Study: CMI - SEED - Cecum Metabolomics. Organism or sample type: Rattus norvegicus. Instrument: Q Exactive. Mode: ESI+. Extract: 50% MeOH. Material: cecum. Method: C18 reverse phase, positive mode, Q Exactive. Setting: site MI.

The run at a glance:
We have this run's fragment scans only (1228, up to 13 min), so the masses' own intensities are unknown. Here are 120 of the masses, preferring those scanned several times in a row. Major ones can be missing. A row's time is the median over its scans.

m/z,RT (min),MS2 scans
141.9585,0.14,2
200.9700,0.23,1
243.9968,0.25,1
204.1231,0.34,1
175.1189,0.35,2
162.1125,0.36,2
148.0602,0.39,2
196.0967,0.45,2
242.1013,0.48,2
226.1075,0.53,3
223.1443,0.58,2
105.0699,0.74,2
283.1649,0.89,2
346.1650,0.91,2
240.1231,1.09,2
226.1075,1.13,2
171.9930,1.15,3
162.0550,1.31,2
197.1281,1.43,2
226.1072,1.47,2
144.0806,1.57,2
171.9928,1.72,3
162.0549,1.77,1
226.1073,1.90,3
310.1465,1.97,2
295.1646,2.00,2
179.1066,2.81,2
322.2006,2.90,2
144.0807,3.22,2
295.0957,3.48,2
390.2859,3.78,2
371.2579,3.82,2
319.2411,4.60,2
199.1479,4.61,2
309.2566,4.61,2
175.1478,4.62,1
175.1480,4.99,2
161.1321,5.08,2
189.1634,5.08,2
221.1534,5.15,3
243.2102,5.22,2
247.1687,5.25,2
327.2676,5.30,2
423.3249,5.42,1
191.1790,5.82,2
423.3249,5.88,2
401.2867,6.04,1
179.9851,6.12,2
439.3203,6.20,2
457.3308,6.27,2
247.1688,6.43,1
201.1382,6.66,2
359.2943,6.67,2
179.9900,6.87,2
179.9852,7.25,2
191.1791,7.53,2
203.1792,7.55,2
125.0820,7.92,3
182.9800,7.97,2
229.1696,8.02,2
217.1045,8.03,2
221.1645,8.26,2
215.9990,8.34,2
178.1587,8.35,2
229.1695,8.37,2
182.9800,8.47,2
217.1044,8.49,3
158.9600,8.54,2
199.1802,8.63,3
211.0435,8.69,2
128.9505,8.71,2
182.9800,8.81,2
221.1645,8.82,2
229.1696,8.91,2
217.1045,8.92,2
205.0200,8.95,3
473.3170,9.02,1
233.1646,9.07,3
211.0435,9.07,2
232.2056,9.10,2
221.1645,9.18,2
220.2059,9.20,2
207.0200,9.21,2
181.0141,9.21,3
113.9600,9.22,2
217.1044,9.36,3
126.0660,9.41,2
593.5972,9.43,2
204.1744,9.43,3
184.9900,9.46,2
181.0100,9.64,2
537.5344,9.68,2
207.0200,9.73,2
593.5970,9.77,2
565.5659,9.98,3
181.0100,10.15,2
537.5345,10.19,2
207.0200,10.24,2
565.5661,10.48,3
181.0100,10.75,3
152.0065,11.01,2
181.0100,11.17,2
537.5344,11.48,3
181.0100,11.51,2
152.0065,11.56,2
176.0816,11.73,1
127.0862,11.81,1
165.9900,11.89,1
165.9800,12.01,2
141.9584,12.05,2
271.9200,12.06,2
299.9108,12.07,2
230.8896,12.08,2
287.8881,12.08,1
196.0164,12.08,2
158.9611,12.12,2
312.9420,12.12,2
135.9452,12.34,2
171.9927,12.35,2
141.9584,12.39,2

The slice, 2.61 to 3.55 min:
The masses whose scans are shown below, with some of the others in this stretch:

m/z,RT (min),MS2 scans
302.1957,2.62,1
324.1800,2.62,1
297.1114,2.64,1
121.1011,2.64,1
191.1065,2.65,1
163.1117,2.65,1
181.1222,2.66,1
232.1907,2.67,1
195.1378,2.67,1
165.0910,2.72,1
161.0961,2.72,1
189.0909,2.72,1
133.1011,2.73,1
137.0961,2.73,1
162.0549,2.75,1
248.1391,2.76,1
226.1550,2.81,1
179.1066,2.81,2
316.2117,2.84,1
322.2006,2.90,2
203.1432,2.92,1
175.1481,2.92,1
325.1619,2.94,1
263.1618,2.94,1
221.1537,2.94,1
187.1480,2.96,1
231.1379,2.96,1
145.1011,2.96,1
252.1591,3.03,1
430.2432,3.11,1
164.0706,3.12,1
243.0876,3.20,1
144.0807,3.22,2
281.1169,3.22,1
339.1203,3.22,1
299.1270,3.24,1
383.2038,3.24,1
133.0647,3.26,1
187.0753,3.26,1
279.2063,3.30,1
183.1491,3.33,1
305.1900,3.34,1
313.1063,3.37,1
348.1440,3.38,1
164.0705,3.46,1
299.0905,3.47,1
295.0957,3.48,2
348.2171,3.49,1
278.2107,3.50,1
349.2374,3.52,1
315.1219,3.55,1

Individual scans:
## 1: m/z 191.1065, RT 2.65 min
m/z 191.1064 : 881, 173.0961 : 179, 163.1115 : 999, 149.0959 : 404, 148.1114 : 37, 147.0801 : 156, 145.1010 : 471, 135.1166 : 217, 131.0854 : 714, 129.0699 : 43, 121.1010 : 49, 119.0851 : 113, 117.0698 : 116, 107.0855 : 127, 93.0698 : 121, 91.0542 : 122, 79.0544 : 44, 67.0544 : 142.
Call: The ion is C12H15O2+. (p = 1.00).
Annotated peaks:
67.0544: C5H7+
79.0544: C6H7+
91.0542: C7H7+
93.0698: C7H9+
107.0855: C8H11+
117.0698: C9H9+
119.0851: C9H11+
121.1010: C9H13+
129.0699: C10H9+
131.0854: C10H11+
135.1166: C10H15+
145.1010: C11H13+
147.0801: C10H11O+
149.0959: C10H13O+
163.1115: C11H15O+
173.0961: C12H13O+
191.1064: C12H15O2+ precursor

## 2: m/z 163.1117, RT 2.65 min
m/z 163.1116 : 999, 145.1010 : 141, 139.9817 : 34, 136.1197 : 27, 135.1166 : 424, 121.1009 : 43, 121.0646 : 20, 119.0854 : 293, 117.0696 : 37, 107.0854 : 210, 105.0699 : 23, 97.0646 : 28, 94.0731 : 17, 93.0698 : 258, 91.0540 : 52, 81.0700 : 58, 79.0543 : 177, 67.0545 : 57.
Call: The ion is C11H15O+. (p = 1.00).
Annotated peaks:
67.0545: C5H7+
79.0543: C6H7+
81.0700: C6H9+
91.0540: C7H7+
93.0698: C7H9+
97.0646: C6H9O+
105.0699: C8H9+
107.0854: C8H11+
117.0696: C9H9+
119.0854: C9H11+
121.0646: C8H9O+
121.1009: C9H13+
135.1166: C10H15+
145.1010: C11H13+
163.1116: C11H15O+ precursor

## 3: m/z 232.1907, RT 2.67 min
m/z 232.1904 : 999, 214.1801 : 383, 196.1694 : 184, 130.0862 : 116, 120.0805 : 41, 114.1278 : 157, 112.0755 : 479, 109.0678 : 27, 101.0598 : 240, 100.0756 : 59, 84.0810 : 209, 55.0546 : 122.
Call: C12H26NO3+; most likely C12H25NO3 as [M+H]+. No structure assigned. (p = 0.99).
Annotated peaks:
55.0546: C4H7+
84.0810: C5H10N+
100.0756: C5H10NO+
101.0598: C5H9O2+
112.0755: C6H10NO+
114.1278: C7H16N+
120.0805: C8H10N+
130.0862: C6H12NO2+
196.1694: C12H22NO+
214.1801: C12H24NO2+
232.1904: C12H26NO3+ precursor

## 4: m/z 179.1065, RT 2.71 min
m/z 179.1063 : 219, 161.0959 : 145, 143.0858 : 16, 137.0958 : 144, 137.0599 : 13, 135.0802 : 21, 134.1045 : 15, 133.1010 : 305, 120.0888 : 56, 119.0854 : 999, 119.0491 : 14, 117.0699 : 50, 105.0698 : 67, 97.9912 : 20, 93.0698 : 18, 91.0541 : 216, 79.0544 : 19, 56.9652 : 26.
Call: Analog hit: 3-hydroxy-4,6-nonadienoic acid | CCC=CC=CC(O)CC(=O)O | [M+H-H2O]+ | delta +26.0157 | +C2H2. Ion formula C11H15O2+. Most simply C2H2 more (two carbons and a double bond), position undetermined. The scaffold is a hypothesis.
Annotated peaks:
79.0544: C6H7+
91.0541: C7H7+
93.0698: C7H9+
105.0698: C8H9+
117.0699: C9H9+
119.0854: C9H11+
133.1010: C10H13+
135.0802: C9H11O+
137.0599: C8H9O2+
137.0958: C9H13O+
143.0858: C11H11+
161.0959: C11H13O+
179.1063: C11H15O2+ precursor

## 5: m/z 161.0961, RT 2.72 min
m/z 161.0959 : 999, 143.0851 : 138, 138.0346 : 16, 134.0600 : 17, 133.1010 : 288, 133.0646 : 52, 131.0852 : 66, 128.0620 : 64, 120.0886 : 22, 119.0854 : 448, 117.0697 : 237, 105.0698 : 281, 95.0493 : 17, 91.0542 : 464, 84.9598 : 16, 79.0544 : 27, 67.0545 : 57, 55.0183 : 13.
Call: The ion is C11H13O+. (p = 1.00).
Annotated peaks:
67.0545: C5H7+
79.0544: C6H7+
91.0542: C7H7+
105.0698: C8H9+
117.0697: C9H9+
119.0854: C9H11+
128.0620: C10H8+•
131.0852: C10H11+
133.0646: C9H9O+
133.1010: C10H13+
143.0851: C11H11+
161.0959: C11H13O+ precursor

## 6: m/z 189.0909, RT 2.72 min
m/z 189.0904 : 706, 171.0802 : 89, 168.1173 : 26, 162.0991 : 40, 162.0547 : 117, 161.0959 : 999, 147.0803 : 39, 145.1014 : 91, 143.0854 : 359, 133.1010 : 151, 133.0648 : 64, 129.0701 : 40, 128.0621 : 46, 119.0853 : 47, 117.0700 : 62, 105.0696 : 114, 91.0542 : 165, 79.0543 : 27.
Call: The ion is C12H13O2+. (p = 1.00).
Possible structures for C12H14O3 [M+H-H2O]+ (probability):
7% 7-(5-oxocyclopenten-1-yl)hept-5-ynoic acid, O=C(O)CCCC#CCC1=CCCC1=O
3% 9-butylidene-8,10-dioxatricyclo[4.3.1.01,6]dec-4-en-7-one, CCCC=C1OC(=O)C23C=CCCC12O3
90% other
Annotated peaks:
91.0542: C7H7+
105.0696: C8H9+
117.0700: C9H9+
119.0853: C9H11+
129.0701: C10H9+
133.0648: C9H9O+
133.1010: C10H13+
143.0854: C11H11+
145.1014: C11H13+
161.0959: C11H13O+
171.0802: C12H11O+
189.0904: C12H13O2+ precursor

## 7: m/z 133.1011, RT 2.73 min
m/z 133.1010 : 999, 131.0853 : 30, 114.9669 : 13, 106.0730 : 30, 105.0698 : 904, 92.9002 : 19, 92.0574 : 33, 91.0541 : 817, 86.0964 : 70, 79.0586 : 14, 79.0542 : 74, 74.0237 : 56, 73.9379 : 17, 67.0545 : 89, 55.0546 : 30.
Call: The ion is C10H13+. (p = 1.00).
Annotated peaks:
67.0545: C5H7+
79.0542: C6H7+
91.0541: C7H7+
105.0698: C8H9+
133.1010: C10H13+ precursor

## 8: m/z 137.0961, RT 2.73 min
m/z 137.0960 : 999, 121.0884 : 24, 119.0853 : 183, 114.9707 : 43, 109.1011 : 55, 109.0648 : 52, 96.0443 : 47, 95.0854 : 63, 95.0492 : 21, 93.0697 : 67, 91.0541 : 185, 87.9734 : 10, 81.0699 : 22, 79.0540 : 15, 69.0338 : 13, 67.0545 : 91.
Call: The ion is C9H13O+. (p = 1.00).
Annotated peaks:
67.0545: C5H7+
69.0338: C4H5O+
79.0540: C6H7+
81.0699: C6H9+
91.0541: C7H7+
93.0697: C7H9+
95.0492: C6H7O+
95.0854: C7H11+
109.0648: C7H9O+
109.1011: C8H13+
119.0853: C9H11+
137.0960: C9H13O+ precursor

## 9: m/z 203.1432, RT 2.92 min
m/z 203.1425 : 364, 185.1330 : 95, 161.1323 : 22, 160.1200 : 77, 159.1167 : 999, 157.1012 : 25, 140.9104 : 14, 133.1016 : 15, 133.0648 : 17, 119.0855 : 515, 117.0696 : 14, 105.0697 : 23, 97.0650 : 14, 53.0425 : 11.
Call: The ion is C14H19O+. May be an in-source fragment. (p = 0.99).
Annotated peaks:
119.0855: C9H11+
159.1167: C12H15+
185.1330: C14H17+
203.1425: C14H19O+ precursor

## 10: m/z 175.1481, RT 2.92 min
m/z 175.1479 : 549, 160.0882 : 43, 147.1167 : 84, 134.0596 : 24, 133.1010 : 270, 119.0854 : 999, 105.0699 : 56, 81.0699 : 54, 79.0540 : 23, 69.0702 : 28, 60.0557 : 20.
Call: The ion is C13H19+. (p = 1.00).
Annotated peaks:
81.0699: C6H9+
105.0699: C8H9+
119.0854: C9H11+
133.1010: C10H13+
147.1167: C11H15+
175.1479: C13H19+ precursor

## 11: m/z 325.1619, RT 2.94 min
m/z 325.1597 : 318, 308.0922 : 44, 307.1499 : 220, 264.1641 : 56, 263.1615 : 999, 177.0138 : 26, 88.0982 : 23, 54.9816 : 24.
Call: C15H26NaO6+; most likely C15H26O6 as [M+Na]+. No structure assigned. (p = 0.99).
Annotated peaks:
263.1615: C14H24NaO3+
307.1499: C15H24NaO5+
325.1597: C15H26NaO6+ precursor

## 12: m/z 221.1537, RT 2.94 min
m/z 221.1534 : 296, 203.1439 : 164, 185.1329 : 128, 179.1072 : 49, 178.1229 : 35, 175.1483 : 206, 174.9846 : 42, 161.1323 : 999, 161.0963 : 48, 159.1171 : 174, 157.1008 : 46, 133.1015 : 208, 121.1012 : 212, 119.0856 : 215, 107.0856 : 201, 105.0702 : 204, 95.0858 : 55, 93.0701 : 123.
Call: C14H21O2+; most likely C14H20O2 as [M+H]+. No structure assigned. (p = 0.83).
Annotated peaks:
93.0701: C7H9+
95.0858: C7H11+
105.0702: C8H9+
107.0856: C8H11+
119.0856: C9H11+
121.1012: C9H13+
133.1015: C10H13+
157.1008: C12H13+
159.1171: C12H15+
161.0963: C11H13O+
161.1323: C12H17+
175.1483: C13H19+
179.1072: C11H15O2+
185.1329: C14H17+
221.1534: C14H21O2+ precursor

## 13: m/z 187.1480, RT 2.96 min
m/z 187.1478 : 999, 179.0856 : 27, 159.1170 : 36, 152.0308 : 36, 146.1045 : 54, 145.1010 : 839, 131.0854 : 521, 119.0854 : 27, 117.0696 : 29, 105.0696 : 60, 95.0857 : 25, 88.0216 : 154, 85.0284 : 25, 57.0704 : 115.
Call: The ion is C14H19+. (p = 1.00).
Annotated peaks:
57.0704: C4H9+
105.0696: C8H9+
131.0854: C10H11+
145.1010: C11H13+
159.1170: C12H15+
187.1478: C14H19+ precursor

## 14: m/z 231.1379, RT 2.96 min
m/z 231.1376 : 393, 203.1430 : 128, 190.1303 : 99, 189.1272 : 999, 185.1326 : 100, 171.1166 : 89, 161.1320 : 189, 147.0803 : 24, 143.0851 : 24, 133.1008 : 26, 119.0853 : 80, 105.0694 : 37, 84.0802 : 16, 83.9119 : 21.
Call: The ion is C15H19O2+. (p = 1.00).
Annotated peaks:
119.0853: C9H11+
161.1320: C12H17+
171.1166: C13H15+
185.1326: C14H17+
189.1272: C13H17O+
203.1430: C14H19O+
231.1376: C15H19O2+ precursor

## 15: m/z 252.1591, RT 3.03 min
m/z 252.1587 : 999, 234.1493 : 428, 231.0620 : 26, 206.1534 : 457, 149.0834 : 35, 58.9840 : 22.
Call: C14H22NO3+; most likely C14H21NO3 as [M+H]+. No structure assigned. (p = 0.93).
Possible structures for C14H21NO3 [M+H]+ (probability):
10% CC(C)CC(NCCc1ccc(O)cc1)C(=O)O
6% 8-(5-hydroxy-6-methyl-2-pyridinyl)octanoic acid, Cc1nc(CCCCCCCC(=O)O)ccc1O
5% 2-[(2-hydroxy-2-phenylethyl)amino]-4-methylpentanoic acid, CC(C)CC(NCC(O)c1ccccc1)C(=O)O
79% other
Annotated peaks:
206.1534: C13H20NO+
234.1493: C14H20NO2+
252.1587: C14H22NO3+ precursor

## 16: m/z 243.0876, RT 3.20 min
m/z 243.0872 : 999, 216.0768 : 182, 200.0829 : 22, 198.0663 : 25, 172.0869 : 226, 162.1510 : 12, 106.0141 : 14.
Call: lumichrome, Cc1cc2nc3[nH]c(=O)[nH]c(=O)c3nc2cc1C; C12H10N4O2, [M+H]+. No standard was run. (p = 0.94). Likely class: Pteridines and derivatives.
Possible structures for C12H10N4O2 [M+H]+ (probability):
94% lumichrome, Cc1cc2nc3[nH]c(=O)[nH]c(=O)c3nc2cc1C
6% other
Annotated peaks:
172.0869: C10H10N3+
198.0663: C11H8N3O+
216.0768: C11H10N3O2+
243.0872: C12H11N4O2+ precursor

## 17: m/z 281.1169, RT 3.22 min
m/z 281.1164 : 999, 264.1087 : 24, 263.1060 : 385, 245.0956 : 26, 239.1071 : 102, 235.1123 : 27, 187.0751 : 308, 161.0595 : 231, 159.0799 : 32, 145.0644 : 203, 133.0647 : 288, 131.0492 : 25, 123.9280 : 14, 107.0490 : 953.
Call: The ion is C18H17O3+. (p = 1.00).
Annotated peaks:
107.0490: C7H7O+
133.0647: C9H9O+
145.0644: C10H9O+
161.0595: C10H9O2+
187.0751: C12H11O2+
239.1071: C16H15O2+
263.1060: C18H15O2+
281.1164: C18H17O3+ precursor

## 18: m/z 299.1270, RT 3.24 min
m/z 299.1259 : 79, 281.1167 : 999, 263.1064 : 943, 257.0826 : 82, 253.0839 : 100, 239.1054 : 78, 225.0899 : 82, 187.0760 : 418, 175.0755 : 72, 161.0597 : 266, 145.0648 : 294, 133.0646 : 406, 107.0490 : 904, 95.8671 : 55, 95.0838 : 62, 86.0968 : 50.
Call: C18H18O4, [M+H]+: Enterolactone or an isomer (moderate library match). O=C1OCC(Cc2cccc(O)c2)C1Cc1cccc(O)c1. Belongs to Lignans, neolignans and related compounds > Furanoid lignans.
Annotated peaks:
107.0490: C7H7O+
133.0646: C9H9O+
145.0648: C10H9O+
161.0597: C10H9O2+
187.0760: C12H11O2+
239.1054: C16H15O2+
263.1064: C18H15O2+
281.1167: C18H17O3+
299.1259: C18H19O4+ precursor

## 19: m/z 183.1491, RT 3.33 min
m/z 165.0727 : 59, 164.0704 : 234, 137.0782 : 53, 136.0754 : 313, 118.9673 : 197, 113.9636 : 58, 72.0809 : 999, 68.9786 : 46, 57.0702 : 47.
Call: The ion is C10H19N2O+. (p = 0.98).
Annotated peaks:
57.0702: C4H9+
72.0809: C4H10N+

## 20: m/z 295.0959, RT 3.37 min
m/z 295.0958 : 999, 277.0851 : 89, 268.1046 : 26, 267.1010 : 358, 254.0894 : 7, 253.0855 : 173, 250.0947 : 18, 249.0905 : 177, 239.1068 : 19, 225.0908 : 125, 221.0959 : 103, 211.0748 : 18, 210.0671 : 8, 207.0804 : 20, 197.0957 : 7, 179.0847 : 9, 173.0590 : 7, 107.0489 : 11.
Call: The ion is C18H15O4+. (p = 1.00).
Annotated peaks:
207.0804: C15H11O+
211.0748: C14H11O2+
221.0959: C16H13O+
225.0908: C15H13O2+
239.1068: C16H15O2+
249.0905: C17H13O2+
253.0855: C16H13O3+
267.1010: C17H15O3+
277.0851: C18H13O3+
295.0958: C18H15O4+ precursor

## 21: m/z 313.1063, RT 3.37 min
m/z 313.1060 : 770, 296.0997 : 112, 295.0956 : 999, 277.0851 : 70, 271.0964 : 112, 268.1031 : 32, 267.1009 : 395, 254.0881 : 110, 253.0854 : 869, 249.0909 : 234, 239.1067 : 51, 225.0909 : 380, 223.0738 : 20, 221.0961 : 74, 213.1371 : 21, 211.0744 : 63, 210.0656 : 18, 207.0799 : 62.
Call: C18H17O5+; most likely C18H16O5 as [M+H]+. No structure assigned. (p = 0.90).
Annotated peaks:
207.0799: C15H11O+
211.0744: C14H11O2+
221.0961: C16H13O+
225.0909: C15H13O2+
239.1067: C16H15O2+
249.0909: C17H13O2+
253.0854: C16H13O3+
267.1009: C17H15O3+
271.0964: C16H15O4+
277.0851: C18H13O3+
295.0956: C18H15O4+
313.1060: C18H17O5+ precursor

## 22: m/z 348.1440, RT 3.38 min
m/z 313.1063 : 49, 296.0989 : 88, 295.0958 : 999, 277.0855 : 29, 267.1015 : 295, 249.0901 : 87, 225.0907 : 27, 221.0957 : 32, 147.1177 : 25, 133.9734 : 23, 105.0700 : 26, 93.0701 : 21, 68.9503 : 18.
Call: The ion is C18H22NO6+. (p = 0.99).
Annotated peaks:
249.0901: C17H13O2+
267.1015: C17H15O3+
295.0958: C18H15O4+
313.1063: C18H17O5+

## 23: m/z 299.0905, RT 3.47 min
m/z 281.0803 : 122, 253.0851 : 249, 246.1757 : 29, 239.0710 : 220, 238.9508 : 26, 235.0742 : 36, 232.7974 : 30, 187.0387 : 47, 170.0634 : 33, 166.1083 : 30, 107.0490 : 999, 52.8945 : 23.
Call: The ion is C17H15O5+. (p = 1.00).
Annotated peaks:
107.0490: C7H7O+
187.0387: C11H7O3+
239.0710: C15H11O3+
253.0851: C16H13O3+
281.0803: C17H13O4+

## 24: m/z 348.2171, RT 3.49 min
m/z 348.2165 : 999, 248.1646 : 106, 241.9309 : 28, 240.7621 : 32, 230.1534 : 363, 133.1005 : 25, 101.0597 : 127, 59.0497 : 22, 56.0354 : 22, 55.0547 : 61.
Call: Ion formula probably C20H30NO4+. (p = 0.89).
Possible structures for C20H30NO4 [M]+ (probability):
13% O=C(O)CCCCCCCC=Cc1cccc[n+]1CCCCC(=O)O (in silico)
4% O=C(O)CCCCCCCC=Cc1ccc[n+](CCCCC(=O)O)c1 (in silico)
83% other
Annotated peaks:
55.0547: C4H7+
59.0497: C3H7O+
101.0597: C5H9O2+
133.1005: C10H13+
230.1534: C15H20NO+
248.1646: C15H22NO2+
348.2165: C20H30NO4+ precursor

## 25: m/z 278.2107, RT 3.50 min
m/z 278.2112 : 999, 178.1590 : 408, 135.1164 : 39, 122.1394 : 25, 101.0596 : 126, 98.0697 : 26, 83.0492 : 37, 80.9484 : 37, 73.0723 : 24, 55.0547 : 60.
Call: The ion is C17H28NO2+. (p = 1.00).
Annotated peaks:
55.0547: C4H7+
83.0492: C5H7O+
101.0596: C5H9O2+
135.1164: C10H15+
178.1590: C12H20N+
278.2112: C17H28NO2+ precursor

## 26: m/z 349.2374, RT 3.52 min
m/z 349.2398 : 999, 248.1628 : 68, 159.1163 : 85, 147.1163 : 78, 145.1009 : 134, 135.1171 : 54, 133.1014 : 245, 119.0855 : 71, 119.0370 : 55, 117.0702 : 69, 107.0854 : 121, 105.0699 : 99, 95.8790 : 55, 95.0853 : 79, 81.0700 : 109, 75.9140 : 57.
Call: Ranked ion formulas (unconfirmed): C21H33O4+ 0.77. If right, neutral C21H32O4, [M+H]+. Assuming C21H33O4+: peaks explained: 159.1163 C12H15+, 147.1163 C11H15+, 145.1009 C11H13+, 135.1171 C10H15+, 133.1014 C10H13+, 119.0855 C9H11+, 117.0702 C9H9+, 107.0854 C8H11+, 105.0699 C8H9+, 95.0853 C7H11+, 81.0700 C6H9+. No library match. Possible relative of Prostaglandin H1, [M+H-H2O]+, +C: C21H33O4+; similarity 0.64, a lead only.

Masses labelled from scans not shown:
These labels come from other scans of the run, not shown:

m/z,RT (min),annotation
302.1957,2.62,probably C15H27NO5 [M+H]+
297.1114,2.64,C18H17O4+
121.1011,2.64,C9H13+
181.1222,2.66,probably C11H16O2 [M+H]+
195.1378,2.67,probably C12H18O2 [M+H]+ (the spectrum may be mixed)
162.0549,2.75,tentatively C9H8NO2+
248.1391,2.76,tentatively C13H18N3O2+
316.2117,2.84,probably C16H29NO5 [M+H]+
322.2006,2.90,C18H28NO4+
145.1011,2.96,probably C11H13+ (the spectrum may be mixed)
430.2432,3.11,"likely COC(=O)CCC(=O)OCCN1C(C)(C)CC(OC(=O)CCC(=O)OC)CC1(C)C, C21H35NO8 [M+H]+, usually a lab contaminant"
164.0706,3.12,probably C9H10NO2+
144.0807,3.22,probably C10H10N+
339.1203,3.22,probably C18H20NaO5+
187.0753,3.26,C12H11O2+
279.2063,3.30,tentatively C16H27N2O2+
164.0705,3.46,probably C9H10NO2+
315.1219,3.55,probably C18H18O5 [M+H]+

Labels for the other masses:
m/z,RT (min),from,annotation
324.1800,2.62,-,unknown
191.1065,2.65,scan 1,C12H15O2+
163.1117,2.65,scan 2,C11H15O+
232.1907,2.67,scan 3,probably C12H25NO3 [M+H]+
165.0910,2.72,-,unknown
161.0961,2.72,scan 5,C11H13O+
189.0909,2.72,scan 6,C12H13O2+
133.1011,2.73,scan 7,C10H13+
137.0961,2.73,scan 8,C9H13O+
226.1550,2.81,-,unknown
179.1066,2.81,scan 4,C11H15O2+
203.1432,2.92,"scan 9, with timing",probably [M+H-H2O]+ of the molecule that gives 221.1537 (C14H20O2)
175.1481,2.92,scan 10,C13H19+
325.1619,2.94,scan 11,probably C15H26O6 [M+Na]+
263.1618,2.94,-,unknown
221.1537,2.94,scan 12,probably C14H20O2 [M+H]+
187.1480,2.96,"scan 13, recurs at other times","C14H19+ (perhaps background, or a peak's tail)"
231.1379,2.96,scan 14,C15H19O2+
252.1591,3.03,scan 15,probably C14H21NO3 [M+H]+
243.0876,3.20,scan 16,"lumichrome, C12H10N4O2 [M+H]+"
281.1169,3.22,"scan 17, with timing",probably [M+H-H2O]+ of the molecule that gives 299.1270 (tentatively Enterolactone or an isomer)
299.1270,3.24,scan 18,"tentatively Enterolactone or an isomer, C18H18O4 [M+H]+"
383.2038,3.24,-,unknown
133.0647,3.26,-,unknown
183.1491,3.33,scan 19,C10H19N2O+
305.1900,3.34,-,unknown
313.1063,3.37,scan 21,probably C18H16O5 [M+H]+
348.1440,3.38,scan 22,C18H22NO6+
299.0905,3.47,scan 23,C17H15O5+
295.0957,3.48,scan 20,C18H15O4+
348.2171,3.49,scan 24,tentatively C20H30NO4+
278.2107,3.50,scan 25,C17H28NO2+
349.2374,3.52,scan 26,unknown

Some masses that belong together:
- At 2.94 min, 2 masses probably come from one molecule, C14H20O2: 221.1537 [M+H]+ and 203.1432 [M+H-H2O]+.
- At 3.24 min, 2 masses probably come from one molecule, tentatively Enterolactone or an isomer (C18H18O4): 299.1270 [M+H]+ and 281.1169 [M+H-H2O]+.